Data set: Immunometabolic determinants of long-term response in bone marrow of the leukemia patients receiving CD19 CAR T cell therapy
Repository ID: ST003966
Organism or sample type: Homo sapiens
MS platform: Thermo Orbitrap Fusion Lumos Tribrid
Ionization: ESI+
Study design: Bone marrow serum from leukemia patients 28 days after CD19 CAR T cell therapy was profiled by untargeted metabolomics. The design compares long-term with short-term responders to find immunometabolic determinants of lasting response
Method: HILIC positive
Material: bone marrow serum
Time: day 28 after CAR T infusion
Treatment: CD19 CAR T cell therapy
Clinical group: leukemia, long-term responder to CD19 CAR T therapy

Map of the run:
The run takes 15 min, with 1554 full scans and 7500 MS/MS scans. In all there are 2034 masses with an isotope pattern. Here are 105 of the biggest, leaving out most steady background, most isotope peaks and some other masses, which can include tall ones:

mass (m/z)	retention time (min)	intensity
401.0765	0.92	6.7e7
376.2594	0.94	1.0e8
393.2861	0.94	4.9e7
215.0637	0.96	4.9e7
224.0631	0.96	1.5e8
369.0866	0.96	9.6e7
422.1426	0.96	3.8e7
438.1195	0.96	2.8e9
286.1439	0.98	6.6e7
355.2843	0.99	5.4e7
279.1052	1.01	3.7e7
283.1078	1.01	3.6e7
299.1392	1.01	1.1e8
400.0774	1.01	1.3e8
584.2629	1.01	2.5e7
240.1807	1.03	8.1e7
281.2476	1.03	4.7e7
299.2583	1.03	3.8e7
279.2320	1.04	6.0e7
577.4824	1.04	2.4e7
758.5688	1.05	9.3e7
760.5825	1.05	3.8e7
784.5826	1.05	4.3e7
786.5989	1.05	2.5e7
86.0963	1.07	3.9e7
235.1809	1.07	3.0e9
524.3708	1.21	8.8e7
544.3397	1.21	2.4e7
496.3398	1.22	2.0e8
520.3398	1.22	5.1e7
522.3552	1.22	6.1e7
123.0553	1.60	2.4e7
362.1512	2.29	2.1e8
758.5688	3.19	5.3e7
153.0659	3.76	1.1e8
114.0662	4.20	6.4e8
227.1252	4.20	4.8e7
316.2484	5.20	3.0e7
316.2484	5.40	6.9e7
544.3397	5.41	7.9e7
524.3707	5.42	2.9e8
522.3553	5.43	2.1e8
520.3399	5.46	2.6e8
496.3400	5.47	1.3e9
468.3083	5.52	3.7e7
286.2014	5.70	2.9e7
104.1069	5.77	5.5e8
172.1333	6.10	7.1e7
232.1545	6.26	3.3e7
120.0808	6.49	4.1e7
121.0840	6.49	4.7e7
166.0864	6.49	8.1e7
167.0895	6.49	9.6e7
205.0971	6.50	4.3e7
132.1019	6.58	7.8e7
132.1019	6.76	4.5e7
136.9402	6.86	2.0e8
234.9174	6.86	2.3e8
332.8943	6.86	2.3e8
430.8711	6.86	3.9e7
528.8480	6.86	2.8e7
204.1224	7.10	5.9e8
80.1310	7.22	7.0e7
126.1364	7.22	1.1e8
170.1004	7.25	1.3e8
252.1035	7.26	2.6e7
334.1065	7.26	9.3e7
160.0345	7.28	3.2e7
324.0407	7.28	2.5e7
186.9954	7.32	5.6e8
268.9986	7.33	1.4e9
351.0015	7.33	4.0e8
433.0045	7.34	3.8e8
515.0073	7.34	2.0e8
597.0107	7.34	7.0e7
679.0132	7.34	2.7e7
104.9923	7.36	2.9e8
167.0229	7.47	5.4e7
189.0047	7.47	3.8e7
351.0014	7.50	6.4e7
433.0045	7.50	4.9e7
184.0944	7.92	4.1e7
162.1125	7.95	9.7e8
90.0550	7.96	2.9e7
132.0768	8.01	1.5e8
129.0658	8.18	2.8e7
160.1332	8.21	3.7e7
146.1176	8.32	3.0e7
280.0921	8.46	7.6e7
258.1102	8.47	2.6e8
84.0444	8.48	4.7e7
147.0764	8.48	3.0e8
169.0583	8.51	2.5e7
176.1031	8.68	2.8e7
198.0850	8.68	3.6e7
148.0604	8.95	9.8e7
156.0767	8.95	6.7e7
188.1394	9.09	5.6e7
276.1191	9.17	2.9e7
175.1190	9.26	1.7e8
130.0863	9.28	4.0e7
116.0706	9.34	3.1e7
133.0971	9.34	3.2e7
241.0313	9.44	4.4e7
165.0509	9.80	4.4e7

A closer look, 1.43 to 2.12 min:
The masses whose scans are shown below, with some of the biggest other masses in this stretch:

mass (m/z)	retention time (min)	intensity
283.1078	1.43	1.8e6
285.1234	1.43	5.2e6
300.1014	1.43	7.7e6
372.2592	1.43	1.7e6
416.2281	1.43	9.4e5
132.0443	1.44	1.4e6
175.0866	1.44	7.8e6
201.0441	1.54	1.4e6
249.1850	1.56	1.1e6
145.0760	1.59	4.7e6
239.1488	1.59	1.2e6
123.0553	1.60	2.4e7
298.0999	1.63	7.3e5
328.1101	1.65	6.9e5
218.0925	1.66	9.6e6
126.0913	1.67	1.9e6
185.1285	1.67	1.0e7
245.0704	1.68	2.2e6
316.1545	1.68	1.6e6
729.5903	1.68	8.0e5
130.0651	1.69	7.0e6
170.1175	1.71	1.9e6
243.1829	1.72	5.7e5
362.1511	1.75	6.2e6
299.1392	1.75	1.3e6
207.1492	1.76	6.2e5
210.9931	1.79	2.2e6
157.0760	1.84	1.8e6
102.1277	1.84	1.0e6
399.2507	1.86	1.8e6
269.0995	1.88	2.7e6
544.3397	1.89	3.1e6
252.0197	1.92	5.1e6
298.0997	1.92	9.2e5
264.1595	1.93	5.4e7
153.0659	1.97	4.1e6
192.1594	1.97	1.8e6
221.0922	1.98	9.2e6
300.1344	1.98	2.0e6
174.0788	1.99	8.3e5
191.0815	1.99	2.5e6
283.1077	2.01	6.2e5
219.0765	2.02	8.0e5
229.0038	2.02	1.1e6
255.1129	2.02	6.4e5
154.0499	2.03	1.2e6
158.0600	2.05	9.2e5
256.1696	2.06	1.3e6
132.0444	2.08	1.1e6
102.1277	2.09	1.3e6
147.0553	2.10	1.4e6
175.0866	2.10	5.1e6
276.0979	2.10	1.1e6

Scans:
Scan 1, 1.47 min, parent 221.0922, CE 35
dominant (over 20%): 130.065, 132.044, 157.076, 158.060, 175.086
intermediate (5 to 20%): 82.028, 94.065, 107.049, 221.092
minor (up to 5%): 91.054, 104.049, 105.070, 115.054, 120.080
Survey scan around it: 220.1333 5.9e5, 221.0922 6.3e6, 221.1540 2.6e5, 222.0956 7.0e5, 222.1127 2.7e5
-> Tentatively Oxindolylalanine, NC(CC1C(=O)Nc2ccccc21)C(=O)O (C11H12N2O3, [M+H]+).
Fragment ions: 221.092 = precursor; 175.086 = C10H11N2O+ loss of CH2O2; 158.060 = C10H8NO+ loss of CH5NO2; 157.076 = C10H9N2+ loss of CH2O2 + H2O; 132.044 = C8H6NO+ loss of C3H7NO2; 130.065 = C9H8N+ loss of C2H5NO3; 107.049 = C7H7O+ loss of C4H6N2O2; 105.070 = C8H9+ loss of C3H4N2O3; 94.065 = C6H8N+ loss of C5H5NO3; 82.028 = C4H4NO+ loss of C7H9NO2
Possible structures for C11H12N2O3 [M+H]+ (probability): Oxindolylalanine, NC(CC1C(=O)Nc2ccccc21)C(=O)O 0.62; O=C(O)C1CC2c3ccccc3NOC2N1 0.04; 2-(3-amino-2-oxo-3,4-dihydro-1H-quinolin-4-yl)acetic acid, NC1C(=O)Nc2ccccc2C1CC(=O)O 0.04; O=C(O)C1CC2(O)c3ccccc3NC2N1 0.03; not listed 0.27

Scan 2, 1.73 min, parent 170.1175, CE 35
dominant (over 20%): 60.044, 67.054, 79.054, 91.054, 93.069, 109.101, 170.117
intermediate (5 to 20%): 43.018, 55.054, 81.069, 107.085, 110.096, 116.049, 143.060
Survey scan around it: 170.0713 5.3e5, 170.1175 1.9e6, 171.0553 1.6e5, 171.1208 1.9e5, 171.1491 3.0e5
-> The ion is C9H16NO2+.
Fragment ions: 170.117 = precursor; 110.096 = C7H12N+ loss of C2H4O2; 109.101 = C8H13+ loss of CH3NO2; 107.085 = C8H11+ loss of CH5NO2; 93.069 = C7H9+ loss of C2H7NO2; 91.054 = C7H7+; 81.069 = C6H9+ loss of C3H7NO2; 79.054 = C6H7+ loss of C3H9NO2; 67.054 = C5H7+ loss of C4H9NO2; 60.044 = C2H6NO+ loss of C7H10O; 55.054 = C4H7+ loss of C5H9NO2; 43.018 = C2H3O+ loss of C7H13NO

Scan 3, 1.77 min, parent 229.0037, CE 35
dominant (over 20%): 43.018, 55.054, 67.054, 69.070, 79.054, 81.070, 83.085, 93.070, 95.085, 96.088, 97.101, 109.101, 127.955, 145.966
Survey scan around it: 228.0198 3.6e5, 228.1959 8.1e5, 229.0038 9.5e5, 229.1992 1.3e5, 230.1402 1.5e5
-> Unassigned.

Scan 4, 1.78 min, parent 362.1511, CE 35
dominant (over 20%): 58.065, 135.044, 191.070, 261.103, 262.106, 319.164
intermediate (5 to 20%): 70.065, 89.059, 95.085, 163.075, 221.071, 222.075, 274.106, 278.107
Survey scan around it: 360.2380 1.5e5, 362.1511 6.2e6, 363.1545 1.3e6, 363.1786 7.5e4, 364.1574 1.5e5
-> Tentatively Levofloxacin, CC1COc2c(N3CCN(C)CC3)c(F)cc3c(=O)c(C(=O)O)cn1c23 (C18H20FN3O4, [M+H]+).
Fragment ions: 278.107 = C17H13FN3+; 274.106 = C15H16NO4+ loss of C3H5FN2; 262.106 = C14H16NO4+ loss of C4H5FN2; 261.103 = C14H14FN2O2+ loss of C4H7NO2; 222.075 = C11H12NO4+ loss of C7H9FN2; 221.071 = C11H10FN2O2+ loss of C7H11NO2; 135.044 = C8H7O2+; 95.085 = C7H11+; 70.065 = C4H8N+; 58.065 = C3H8N+
Possible structures for C18H20FN3O4 [M+H]+ (probability): Levofloxacin, CC1COc2c(N3CCN(C)CC3)c(F)cc3c(=O)c(C(=O)O)cn1c23 0.66; not listed 0.34

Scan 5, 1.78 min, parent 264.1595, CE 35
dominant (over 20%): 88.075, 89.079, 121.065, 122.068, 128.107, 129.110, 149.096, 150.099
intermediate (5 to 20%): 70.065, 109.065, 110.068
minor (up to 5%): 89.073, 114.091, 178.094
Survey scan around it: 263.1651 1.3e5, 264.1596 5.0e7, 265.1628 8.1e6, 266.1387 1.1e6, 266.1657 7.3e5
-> Ion C15H22NO3+, likely [M+H]+ of C15H21NO3; structure open.
Fragment ions: 149.096 = C10H13O+ loss of C5H9NO2; 128.107 = C7H14NO+ loss of C8H8O2; 121.065 = C8H9O+ loss of C7H13NO2; 109.065 = C7H9O+ loss of C8H13NO2; 88.075 = C4H10NO+ loss of C11H12O2; 70.065 = C4H8N+ loss of C11H14O3
Possible structures for C15H21NO3 [M+H]+ (probability): 1-(4-methoxyphenyl)-2-methyl-2-morpholin-4-ylpropan-1-one, COc1ccc(C(=O)C(C)(C)N2CCOCC2)cc1 0.27; 1-(3-methoxyphenyl)-2-methyl-2-morpholin-4-ylpropan-1-one, COc1cccc(C(=O)C(C)(C)N2CCOCC2)c1 0.05; 2-(4-methoxyphenyl)-2-methyl-1-morpholin-4-ylpropan-1-one, COc1ccc(C(C)(C)C(=O)N2CCOCC2)cc1 0.04; not listed 0.64

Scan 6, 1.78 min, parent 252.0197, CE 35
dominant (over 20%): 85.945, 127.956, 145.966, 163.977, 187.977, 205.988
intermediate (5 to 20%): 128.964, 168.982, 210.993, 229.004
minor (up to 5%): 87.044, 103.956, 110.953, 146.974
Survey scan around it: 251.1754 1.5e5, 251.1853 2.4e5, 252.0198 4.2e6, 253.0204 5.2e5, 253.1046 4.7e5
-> Likely inorganic or metal-containing ion.

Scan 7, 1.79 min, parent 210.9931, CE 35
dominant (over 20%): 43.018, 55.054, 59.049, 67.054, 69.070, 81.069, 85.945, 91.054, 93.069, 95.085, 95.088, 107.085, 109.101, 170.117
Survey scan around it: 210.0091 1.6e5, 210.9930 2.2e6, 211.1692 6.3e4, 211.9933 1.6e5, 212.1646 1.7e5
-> Not annotated.

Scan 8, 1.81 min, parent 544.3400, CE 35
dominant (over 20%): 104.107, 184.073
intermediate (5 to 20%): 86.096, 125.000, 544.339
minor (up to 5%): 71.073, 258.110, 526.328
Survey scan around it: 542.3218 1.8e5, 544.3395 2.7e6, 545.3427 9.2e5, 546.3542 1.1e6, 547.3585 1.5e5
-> Tentatively the lipid LPC 20:4 (C28H50NO7P, [M+H]+).
Fragment ions: 544.339 = precursor; 184.073 = C5H15NO4P+; 125.000 = C2H6O4P+; 104.107 = C5H14NO+; 86.096 = C5H12N+

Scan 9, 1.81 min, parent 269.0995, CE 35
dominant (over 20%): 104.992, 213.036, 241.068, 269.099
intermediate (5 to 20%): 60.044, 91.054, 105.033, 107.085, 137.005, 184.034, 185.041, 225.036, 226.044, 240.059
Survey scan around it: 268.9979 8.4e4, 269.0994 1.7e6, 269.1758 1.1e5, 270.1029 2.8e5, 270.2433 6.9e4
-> Likely 2,4-Diethyl-thioxanthen-9-one, CCc1cc(CC)c2sc3ccccc3c(=O)c2c1 or a close isomer (C17H16OS, [M+H]+).
Fragment ions: 269.099 = precursor; 241.068 = C15H13OS+ loss of C2H4; 226.044 = C14H10OS+•; 225.036 = C14H9OS+ loss of C3H8; 213.036 = C13H9OS+ loss of C4H8; 185.041 = C12H9S+ loss of C5H8O; 184.034 = C12H8S+•; 137.005 = C7H5OS+ loss of C10H12; 107.085 = C8H11+ loss of C9H6OS; 105.033 = C7H5O+ loss of C10H12S; 91.054 = C7H7+ loss of C10H10OS
Possible structures for C17H16OS [M+H]+ (probability): 2,4-Diethyl-thioxanthen-9-one, CCc1cc(CC)c2sc3ccccc3c(=O)c2c1 0.45; not listed 0.55

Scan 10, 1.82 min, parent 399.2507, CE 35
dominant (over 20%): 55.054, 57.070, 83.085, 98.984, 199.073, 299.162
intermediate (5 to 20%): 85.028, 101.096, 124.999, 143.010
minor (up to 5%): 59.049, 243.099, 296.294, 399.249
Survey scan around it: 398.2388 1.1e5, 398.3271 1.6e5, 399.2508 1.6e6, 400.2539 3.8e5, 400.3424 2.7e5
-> Tentatively Tri(butoxyethyl)phosphate, CCCCOCCOP(=O)(OCCOCCCC)OCCOCCCC (C18H39O7P, [M+H]+).
Fragment ions: 399.249 = precursor; 199.073 = C6H16O5P+; 143.010 = C2H8O5P+; 124.999 = C2H6O4P+; 101.096 = C6H13O+; 98.984 = H4O4P+; 85.028 = C4H5O2+; 83.085 = C6H11+; 59.049 = C3H7O+; 57.070 = C4H9+; 55.054 = C4H7+
Possible structures for C18H39O7P [M+H]+ (probability): Tri(butoxyethyl)phosphate, CCCCOCCOP(=O)(OCCOCCCC)OCCOCCCC 0.54; not listed 0.46

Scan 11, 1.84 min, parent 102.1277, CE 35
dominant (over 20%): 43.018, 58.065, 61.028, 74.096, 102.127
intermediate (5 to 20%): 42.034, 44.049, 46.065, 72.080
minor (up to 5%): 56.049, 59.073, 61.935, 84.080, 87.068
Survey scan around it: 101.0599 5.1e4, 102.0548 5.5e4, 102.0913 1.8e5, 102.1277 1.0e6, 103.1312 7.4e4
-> The ion is C6H16N+.

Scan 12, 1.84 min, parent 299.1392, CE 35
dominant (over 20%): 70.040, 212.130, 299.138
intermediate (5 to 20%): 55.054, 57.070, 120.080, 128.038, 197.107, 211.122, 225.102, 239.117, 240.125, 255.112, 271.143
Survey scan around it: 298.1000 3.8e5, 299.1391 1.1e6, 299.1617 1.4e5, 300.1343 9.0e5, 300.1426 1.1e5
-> Ion formula probably C17H19N2O3+. A better scan would help confirm this.
Fragment ions: 299.138 = precursor; 271.143 = C16H19N2O2+ loss of CO; 255.112 = C15H15N2O2+ loss of C2H4O; 240.125 = C15H16N2O+•; 239.117 = C15H15N2O+ loss of C2H4O2; 225.102 = C14H13N2O+ loss of C3H6O2; 212.130 = C14H16N2+•; 211.122 = C14H15N2+ loss of C3H4O3; 197.107 = C13H13N2+ loss of C4H6O3; 120.080 = C8H10N+ loss of C9H9NO3; 57.070 = C4H9+; 55.054 = C4H7+

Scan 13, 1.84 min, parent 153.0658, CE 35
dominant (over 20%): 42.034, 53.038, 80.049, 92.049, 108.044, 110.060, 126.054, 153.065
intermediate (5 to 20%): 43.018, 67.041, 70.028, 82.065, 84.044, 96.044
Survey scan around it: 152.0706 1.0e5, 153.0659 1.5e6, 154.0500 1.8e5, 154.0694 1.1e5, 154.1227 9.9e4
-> Tentatively N1-Methyl-2-pyridone-5-carboxamide, Cn1cc(C(N)=O)ccc1=O (C7H8N2O2, [M+H]+). Class: Pyridines and derivatives.
Fragment ions: 153.065 = precursor; 126.054 = C6H8NO2+ loss of HCN; 110.060 = C6H8NO+ loss of HNCO; 108.044 = C6H6NO+ loss of CH3NO; 96.044 = C5H6NO+ loss of C2H3NO; 92.049 = C6H6N+ loss of CH3NO2; 84.044 = C4H6NO+ loss of C3H3NO; 82.065 = C5H8N+ loss of C2HNO2; 80.049 = C5H6N+ loss of C2H3NO2; 70.028 = C3H4NO+ loss of C4H5NO; 53.038 = C4H5+ loss of C3H4N2O2; 43.018 = C2H3O+ loss of C5H6N2O; 42.034 = C2H4N+ loss of C5H5NO2
Possible structures for C7H8N2O2 [M+H]+ (probability): N1-Methyl-2-pyridone-5-carboxamide, Cn1cc(C(N)=O)ccc1=O 0.58; not listed 0.42

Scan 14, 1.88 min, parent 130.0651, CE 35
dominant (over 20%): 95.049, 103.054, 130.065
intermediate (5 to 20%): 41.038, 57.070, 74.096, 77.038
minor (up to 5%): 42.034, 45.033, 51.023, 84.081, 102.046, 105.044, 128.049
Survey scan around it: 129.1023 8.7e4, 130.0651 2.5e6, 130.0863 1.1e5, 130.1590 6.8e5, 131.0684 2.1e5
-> The ion is C9H8N+.

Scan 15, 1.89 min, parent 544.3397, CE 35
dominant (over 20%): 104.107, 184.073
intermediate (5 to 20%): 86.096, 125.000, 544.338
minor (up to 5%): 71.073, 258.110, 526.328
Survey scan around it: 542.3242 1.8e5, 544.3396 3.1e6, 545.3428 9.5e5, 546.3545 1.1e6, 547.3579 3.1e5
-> Tentatively the lipid LPC 20:4 (C28H50NO7P, [M+H]+).
Fragment ions: 544.338 = precursor; 184.073 = C5H15NO4P+; 125.000 = C2H6O4P+; 104.107 = C5H14NO+; 86.096 = C5H12N+

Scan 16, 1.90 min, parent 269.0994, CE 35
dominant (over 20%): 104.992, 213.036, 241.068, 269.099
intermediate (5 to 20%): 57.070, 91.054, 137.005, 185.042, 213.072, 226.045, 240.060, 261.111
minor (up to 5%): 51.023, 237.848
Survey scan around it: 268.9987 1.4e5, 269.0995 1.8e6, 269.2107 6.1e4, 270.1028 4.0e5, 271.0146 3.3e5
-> Likely 2,4-Diethyl-thioxanthen-9-one, CCc1cc(CC)c2sc3ccccc3c(=O)c2c1 or a close isomer (C17H16OS, [M+H]+). Class: Benzothiophenes.
Fragment ions: 269.099 = precursor; 241.068 = C15H13OS+ loss of C2H4; 240.060 = C15H12OS+•; 226.045 = C14H10OS+•; 213.072 = C14H13S+ loss of C3H4O; 213.036 = C13H9OS+ loss of C4H8; 185.042 = C12H9S+ loss of C5H8O; 137.005 = C7H5OS+ loss of C10H12; 91.054 = C7H7+ loss of C10H10OS; 57.070 = C4H9+; 51.023 = C4H3+
Possible structures for C17H16OS [M+H]+ (probability): 2,4-Diethyl-thioxanthen-9-one, CCc1cc(CC)c2sc3ccccc3c(=O)c2c1 0.45; not listed 0.55

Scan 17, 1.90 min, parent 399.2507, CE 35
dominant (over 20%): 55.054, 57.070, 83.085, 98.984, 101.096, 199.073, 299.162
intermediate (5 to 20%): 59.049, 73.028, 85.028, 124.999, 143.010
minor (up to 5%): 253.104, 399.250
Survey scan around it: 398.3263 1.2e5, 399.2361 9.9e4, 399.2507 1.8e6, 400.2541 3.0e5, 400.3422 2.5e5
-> Tentatively Tri(butoxyethyl)phosphate, CCCCOCCOP(=O)(OCCOCCCC)OCCOCCCC (C18H39O7P, [M+H]+).
Fragment ions: 399.250 = precursor; 199.073 = C6H16O5P+; 143.010 = C2H8O5P+; 124.999 = C2H6O4P+; 101.096 = C6H13O+; 98.984 = H4O4P+; 85.028 = C4H5O2+; 83.085 = C6H11+; 73.028 = C3H5O2+; 59.049 = C3H7O+; 57.070 = C4H9+; 55.054 = C4H7+
Possible structures for C18H39O7P [M+H]+ (probability): Tri(butoxyethyl)phosphate, CCCCOCCOP(=O)(OCCOCCCC)OCCOCCCC 0.54; not listed 0.46

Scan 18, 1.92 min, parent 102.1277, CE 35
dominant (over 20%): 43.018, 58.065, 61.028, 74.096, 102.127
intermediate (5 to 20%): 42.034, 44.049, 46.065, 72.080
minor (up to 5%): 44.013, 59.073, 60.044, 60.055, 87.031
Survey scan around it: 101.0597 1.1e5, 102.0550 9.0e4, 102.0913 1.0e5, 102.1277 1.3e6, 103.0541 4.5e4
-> The ion is C6H16N+.

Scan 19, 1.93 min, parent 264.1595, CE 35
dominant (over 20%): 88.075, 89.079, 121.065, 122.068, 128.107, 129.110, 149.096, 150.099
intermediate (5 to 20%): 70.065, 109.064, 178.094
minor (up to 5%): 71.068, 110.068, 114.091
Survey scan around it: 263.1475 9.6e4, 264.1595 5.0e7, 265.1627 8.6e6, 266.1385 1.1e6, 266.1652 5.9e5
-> Ion C15H22NO3+, likely [M+H]+ of C15H21NO3; structure open. Much of the strong signal is not assigned to this ion.

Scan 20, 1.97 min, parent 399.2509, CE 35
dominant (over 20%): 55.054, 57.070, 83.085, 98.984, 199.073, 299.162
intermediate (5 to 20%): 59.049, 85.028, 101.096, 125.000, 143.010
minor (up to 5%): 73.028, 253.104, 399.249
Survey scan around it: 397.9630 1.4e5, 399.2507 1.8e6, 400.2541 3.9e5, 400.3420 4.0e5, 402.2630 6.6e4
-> Tentatively Tri(butoxyethyl)phosphate, CCCCOCCOP(=O)(OCCOCCCC)OCCOCCCC (C18H39O7P, [M+H]+).
Fragment ions: 399.249 = precursor; 199.073 = C6H16O5P+; 143.010 = C2H8O5P+; 125.000 = C2H6O4P+; 101.096 = C6H13O+; 98.984 = H4O4P+; 85.028 = C4H5O2+; 83.085 = C6H11+; 59.049 = C3H7O+; 57.070 = C4H9+; 55.054 = C4H7+
Possible structures for C18H39O7P [M+H]+ (probability): Tri(butoxyethyl)phosphate, CCCCOCCOP(=O)(OCCOCCCC)OCCOCCCC 0.54; not listed 0.46

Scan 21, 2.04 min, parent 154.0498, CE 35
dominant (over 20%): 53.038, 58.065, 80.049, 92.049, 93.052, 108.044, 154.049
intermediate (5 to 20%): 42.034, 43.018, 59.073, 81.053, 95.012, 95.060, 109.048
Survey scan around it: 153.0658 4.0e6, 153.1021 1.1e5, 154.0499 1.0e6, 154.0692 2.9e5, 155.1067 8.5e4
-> Ion C7H8NO3+, likely [M+H]+ of C7H7NO3; structure open.
Fragment ions: 154.049 = precursor; 108.044 = C6H6NO+ loss of CH2O2; 95.012 = C5H3O2+ loss of C2H5NO; 92.049 = C6H6N+ loss of CH2O3; 80.049 = C5H6N+ loss of C2H2O3; 53.038 = C4H5+ loss of C3H3NO3; 43.018 = C2H3O+ loss of C5H5NO2; 42.034 = C2H4N+ loss of C5H4O3

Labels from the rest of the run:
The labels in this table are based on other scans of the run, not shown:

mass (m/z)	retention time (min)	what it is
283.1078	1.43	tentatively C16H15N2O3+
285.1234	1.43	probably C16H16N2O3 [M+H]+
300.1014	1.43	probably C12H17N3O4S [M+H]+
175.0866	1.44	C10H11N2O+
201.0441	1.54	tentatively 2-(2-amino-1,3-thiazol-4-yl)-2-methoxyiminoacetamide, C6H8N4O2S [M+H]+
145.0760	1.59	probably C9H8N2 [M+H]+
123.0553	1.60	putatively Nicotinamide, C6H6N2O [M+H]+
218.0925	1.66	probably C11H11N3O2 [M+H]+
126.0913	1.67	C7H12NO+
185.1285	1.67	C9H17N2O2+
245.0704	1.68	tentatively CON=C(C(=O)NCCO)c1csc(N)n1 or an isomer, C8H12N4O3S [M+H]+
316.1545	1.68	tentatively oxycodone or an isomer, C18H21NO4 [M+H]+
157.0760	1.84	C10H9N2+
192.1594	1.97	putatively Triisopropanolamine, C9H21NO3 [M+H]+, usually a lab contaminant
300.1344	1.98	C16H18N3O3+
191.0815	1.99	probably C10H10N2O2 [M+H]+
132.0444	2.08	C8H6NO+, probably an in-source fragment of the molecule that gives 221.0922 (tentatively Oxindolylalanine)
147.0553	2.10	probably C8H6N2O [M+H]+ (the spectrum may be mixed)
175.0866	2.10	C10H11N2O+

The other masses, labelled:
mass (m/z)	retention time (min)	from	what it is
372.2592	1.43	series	likely an ethoxylated polymer, one of a series 44.026 Da apart in neutral mass
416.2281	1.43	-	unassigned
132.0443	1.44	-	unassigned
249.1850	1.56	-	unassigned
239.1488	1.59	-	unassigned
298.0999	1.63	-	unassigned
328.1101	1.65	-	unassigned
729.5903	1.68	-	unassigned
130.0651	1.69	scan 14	probably C9H8N+
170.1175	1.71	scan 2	C9H16NO2+
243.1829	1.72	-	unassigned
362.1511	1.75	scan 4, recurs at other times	tentatively Levofloxacin, C18H20FN3O4 [M+H]+ (perhaps background, or a peak's tail)
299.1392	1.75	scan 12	tentatively C17H19N2O3+
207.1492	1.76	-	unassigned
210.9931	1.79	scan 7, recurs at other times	unassigned (perhaps background, or a peak's tail)
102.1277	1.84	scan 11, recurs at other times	probably C6H16N+ (perhaps background, or a peak's tail)
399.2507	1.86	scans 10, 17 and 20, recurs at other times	tentatively Tri(butoxyethyl)phosphate, C18H39O7P [M+H]+, usually a lab contaminant (perhaps background, or a peak's tail)
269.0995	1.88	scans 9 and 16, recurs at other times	likely 2,4-Diethyl-thioxanthen-9-one or an isomer, C17H16OS [M+H]+, usually a lab contaminant (perhaps background, or a peak's tail)
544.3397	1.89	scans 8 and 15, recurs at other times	tentatively LPC 20:4, C28H50NO7P [M+H]+ (perhaps background, or a peak's tail)
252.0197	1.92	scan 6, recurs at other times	probably an inorganic or metal-containing ion (perhaps background, or a peak's tail)
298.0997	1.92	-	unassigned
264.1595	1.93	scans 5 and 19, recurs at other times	probably C15H21NO3 [M+H]+ (perhaps background, or a peak's tail)
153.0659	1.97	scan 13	tentatively N1-Methyl-2-pyridone-5-carboxamide, C7H8N2O2 [M+H]+
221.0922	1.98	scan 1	tentatively Oxindolylalanine, C11H12N2O3 [M+H]+
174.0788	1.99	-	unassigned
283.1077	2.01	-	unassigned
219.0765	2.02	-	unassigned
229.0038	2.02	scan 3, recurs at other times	unassigned (perhaps background, or a peak's tail)
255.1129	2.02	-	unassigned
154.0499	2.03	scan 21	probably C7H7NO3 [M+H]+
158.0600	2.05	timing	probably an in-source fragment of the molecule that gives 221.0922 (tentatively Oxindolylalanine)
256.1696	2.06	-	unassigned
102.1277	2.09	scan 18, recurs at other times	probably C6H16N+ (perhaps background, or a peak's tail)
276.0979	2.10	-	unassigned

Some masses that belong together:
- At 1.98 min, 3 masses probably come from one molecule, tentatively Oxindolylalanine (C11H12N2O3): 221.0922 [M+H]+, 132.0444 fragment and 158.0600 fragment.